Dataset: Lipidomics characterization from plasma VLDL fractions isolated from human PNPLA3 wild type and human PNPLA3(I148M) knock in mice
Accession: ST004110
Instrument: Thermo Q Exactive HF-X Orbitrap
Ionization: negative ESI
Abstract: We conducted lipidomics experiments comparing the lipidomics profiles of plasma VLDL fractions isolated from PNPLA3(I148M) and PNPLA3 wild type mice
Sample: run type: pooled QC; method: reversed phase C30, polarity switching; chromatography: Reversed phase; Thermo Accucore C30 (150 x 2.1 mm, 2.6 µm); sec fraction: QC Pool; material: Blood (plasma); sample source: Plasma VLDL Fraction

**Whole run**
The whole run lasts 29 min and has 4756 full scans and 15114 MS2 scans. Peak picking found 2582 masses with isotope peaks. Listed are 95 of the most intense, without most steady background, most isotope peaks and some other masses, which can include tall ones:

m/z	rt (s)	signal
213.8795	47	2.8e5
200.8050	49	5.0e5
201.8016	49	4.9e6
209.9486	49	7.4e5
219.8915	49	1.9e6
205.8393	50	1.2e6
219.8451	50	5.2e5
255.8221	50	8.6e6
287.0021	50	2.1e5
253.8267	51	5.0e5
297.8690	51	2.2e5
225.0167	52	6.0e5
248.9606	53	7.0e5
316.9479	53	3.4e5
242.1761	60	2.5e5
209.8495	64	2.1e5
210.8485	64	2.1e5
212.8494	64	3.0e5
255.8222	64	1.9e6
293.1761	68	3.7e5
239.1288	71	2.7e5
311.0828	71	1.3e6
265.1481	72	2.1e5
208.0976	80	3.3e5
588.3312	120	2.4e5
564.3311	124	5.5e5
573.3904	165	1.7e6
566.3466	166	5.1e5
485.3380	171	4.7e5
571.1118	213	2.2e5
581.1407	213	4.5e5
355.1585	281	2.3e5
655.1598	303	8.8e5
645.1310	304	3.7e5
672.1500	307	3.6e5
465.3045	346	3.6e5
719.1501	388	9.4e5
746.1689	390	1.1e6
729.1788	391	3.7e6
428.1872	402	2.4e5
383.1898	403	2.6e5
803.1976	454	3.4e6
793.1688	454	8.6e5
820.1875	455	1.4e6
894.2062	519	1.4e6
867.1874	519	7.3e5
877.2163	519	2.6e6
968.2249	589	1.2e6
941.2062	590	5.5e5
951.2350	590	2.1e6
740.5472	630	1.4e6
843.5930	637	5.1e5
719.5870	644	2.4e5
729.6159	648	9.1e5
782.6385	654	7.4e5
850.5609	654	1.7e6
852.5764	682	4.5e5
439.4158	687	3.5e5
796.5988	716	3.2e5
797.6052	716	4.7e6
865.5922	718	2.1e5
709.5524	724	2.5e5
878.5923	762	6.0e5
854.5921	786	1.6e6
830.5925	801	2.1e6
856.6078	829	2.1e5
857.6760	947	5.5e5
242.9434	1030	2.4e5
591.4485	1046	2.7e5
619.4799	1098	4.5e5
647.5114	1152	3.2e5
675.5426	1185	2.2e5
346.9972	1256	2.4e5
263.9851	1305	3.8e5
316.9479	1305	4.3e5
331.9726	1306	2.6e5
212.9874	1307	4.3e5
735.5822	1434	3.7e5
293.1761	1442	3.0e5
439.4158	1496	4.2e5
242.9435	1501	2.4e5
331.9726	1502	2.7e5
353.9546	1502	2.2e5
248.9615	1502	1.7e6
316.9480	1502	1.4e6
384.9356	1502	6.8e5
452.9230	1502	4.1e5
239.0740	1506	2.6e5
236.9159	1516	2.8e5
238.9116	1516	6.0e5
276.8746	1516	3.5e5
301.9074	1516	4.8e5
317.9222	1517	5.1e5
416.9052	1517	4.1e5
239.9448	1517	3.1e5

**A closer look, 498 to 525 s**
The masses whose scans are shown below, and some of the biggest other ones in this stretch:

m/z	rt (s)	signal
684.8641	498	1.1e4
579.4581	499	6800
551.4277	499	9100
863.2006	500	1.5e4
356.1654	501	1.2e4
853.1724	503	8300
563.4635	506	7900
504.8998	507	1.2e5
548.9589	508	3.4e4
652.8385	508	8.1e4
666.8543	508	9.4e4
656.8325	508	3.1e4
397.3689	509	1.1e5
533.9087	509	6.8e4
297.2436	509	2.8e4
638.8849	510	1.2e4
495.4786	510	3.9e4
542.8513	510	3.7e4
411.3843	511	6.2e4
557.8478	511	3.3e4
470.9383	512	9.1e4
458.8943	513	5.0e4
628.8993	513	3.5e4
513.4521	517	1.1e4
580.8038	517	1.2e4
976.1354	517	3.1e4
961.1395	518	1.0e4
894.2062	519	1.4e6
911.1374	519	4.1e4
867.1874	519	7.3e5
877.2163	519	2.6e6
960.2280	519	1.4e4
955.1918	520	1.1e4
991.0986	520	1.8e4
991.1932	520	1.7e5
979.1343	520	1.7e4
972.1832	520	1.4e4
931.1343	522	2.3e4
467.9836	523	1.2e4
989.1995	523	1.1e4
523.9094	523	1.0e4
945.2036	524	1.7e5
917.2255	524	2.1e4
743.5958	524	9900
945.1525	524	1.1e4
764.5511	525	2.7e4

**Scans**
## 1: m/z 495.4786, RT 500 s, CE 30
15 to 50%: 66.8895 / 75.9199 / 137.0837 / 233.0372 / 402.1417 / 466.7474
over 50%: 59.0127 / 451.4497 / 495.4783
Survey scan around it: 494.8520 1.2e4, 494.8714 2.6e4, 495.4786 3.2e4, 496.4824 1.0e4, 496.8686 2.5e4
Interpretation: Ion formula probably C32H63O3-. Some main peaks are unassigned, so the spectrum may be mixed.

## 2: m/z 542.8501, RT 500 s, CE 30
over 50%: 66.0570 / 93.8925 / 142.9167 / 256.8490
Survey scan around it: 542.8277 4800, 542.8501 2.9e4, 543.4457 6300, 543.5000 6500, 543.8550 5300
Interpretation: Likely inorganic or metal-containing ion. Estimated probability 0.65.

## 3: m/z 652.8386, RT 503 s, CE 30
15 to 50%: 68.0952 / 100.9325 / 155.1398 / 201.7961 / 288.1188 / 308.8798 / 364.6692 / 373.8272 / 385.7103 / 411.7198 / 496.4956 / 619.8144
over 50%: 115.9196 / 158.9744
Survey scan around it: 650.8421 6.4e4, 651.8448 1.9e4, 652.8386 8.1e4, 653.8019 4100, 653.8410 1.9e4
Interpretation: Likely inorganic or metal-containing ion. Estimated probability 0.65.

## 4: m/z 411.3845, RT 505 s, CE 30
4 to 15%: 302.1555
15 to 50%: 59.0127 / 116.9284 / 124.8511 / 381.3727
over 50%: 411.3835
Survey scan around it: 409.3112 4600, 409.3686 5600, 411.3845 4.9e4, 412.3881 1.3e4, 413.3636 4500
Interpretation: Ion formula probably C26H51O3-.

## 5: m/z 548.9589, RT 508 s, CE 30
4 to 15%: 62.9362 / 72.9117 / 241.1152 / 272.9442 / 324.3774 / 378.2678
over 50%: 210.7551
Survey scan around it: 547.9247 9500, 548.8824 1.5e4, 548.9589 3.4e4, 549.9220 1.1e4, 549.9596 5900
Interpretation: Likely inorganic or metal-containing ion. Estimated probability 0.65.

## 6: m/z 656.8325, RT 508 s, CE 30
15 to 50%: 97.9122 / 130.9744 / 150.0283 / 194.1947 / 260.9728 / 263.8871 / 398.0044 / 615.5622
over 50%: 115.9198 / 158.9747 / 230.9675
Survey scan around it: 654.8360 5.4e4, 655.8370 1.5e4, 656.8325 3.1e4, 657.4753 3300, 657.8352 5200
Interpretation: Likely inorganic or metal-containing ion. Estimated probability 0.65.

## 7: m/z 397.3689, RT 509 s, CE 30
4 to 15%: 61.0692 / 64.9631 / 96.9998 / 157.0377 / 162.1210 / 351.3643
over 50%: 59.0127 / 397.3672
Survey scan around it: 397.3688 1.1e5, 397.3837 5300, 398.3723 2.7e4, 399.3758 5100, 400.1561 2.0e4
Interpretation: The ion is C25H49O3-.

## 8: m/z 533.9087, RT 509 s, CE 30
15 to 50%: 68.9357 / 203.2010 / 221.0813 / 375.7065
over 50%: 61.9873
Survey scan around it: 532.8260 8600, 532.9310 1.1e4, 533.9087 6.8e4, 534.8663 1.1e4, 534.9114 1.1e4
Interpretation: Likely inorganic or metal-containing ion. Estimated probability 0.65.

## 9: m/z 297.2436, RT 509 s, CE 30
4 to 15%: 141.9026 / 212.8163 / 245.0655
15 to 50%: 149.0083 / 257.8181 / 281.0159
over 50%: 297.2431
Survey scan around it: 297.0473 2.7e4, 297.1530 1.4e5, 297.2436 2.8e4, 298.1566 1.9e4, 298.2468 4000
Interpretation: Ion formula probably C18H33O3-. The spectrum may be mixed.

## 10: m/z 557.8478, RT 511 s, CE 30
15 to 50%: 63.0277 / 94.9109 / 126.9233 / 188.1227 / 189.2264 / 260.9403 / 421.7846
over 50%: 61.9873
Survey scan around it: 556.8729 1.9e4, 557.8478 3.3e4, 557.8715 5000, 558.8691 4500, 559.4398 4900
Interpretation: Likely inorganic or metal-containing ion. Estimated probability 0.65.

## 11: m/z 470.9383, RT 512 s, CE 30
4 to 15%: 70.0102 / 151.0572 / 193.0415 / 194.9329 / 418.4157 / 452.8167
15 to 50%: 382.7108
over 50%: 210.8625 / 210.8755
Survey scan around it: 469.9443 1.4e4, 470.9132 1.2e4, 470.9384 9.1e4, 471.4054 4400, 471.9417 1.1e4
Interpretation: Likely inorganic or metal-containing ion. Estimated probability 0.65.

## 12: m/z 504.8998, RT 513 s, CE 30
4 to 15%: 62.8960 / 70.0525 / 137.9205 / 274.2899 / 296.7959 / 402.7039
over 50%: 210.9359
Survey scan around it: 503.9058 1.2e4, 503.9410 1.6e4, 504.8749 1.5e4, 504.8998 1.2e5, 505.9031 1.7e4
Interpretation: Likely inorganic or metal-containing ion. Estimated probability 0.65.

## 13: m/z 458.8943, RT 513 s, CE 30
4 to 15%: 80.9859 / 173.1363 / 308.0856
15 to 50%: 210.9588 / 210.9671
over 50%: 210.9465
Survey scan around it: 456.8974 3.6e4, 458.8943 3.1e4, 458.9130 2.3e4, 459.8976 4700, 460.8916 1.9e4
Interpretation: Likely inorganic or metal-containing ion. Estimated probability 0.65.

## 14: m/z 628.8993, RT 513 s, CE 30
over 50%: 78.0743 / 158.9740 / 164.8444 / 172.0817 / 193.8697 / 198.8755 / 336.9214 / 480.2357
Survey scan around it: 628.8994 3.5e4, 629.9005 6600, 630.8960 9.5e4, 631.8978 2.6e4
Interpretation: Likely inorganic or metal-containing ion. Estimated probability 0.65.

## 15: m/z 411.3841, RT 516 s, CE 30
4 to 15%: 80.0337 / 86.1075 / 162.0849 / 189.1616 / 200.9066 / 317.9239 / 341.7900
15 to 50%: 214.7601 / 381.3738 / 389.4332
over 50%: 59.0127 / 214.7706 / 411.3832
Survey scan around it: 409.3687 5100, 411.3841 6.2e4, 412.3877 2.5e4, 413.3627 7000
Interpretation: Ion formula probably C26H51O3-. This scan alone may not settle the call.

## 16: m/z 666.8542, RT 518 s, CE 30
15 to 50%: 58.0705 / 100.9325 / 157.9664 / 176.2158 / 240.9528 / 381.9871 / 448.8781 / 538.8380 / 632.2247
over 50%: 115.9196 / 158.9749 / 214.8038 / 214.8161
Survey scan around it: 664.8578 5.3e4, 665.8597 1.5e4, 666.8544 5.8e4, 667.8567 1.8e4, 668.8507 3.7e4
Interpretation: Likely inorganic or metal-containing ion. Estimated probability 0.65.

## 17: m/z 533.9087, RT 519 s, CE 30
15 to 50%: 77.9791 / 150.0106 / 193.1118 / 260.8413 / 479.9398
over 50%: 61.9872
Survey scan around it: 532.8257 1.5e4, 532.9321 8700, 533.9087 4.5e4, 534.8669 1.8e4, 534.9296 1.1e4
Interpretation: Likely inorganic or metal-containing ion. Estimated probability 0.65.

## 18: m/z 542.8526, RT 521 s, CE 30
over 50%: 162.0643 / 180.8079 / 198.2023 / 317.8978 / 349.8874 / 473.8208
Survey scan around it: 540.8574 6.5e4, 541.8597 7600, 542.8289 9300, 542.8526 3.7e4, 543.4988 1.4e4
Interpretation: Likely inorganic or metal-containing ion. Estimated probability 0.65.

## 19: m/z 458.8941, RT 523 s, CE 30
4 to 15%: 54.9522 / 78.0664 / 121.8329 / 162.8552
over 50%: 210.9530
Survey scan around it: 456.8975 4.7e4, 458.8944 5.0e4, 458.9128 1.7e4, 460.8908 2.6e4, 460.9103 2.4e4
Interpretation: Likely inorganic or metal-containing ion. Estimated probability 0.65.

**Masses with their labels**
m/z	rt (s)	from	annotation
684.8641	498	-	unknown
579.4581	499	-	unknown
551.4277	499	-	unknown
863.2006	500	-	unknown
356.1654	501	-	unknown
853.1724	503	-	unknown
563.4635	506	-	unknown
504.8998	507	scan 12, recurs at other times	probably an inorganic or metal-containing ion (perhaps background, or a peak's tail)
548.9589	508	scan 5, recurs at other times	probably an inorganic or metal-containing ion (perhaps background, or a peak's tail)
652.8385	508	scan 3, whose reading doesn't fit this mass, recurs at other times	unknown (perhaps background, or a peak's tail)
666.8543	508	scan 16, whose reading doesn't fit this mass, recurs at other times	unknown (perhaps background, or a peak's tail)
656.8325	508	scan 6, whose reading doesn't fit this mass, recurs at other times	unknown (perhaps background, or a peak's tail)
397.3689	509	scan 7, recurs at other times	probably C25H49O3- (perhaps background, or a peak's tail)
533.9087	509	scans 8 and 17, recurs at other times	probably an inorganic or metal-containing ion (perhaps background, or a peak's tail)
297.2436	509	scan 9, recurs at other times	tentatively C18H33O3- (the spectrum may be mixed) (perhaps background, or a peak's tail)
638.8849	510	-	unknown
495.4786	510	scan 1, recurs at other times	tentatively C32H63O3- (the spectrum may be mixed) (perhaps background, or a peak's tail)
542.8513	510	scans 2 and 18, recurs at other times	probably an inorganic or metal-containing ion (perhaps background, or a peak's tail)
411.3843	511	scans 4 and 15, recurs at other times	tentatively C26H51O3- (perhaps background, or a peak's tail)
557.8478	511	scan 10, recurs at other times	probably an inorganic or metal-containing ion (perhaps background, or a peak's tail)
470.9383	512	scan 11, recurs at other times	probably an inorganic or metal-containing ion (perhaps background, or a peak's tail)
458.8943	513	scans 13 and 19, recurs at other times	probably an inorganic or metal-containing ion (perhaps background, or a peak's tail)
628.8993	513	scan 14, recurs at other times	probably an inorganic or metal-containing ion (perhaps background, or a peak's tail)
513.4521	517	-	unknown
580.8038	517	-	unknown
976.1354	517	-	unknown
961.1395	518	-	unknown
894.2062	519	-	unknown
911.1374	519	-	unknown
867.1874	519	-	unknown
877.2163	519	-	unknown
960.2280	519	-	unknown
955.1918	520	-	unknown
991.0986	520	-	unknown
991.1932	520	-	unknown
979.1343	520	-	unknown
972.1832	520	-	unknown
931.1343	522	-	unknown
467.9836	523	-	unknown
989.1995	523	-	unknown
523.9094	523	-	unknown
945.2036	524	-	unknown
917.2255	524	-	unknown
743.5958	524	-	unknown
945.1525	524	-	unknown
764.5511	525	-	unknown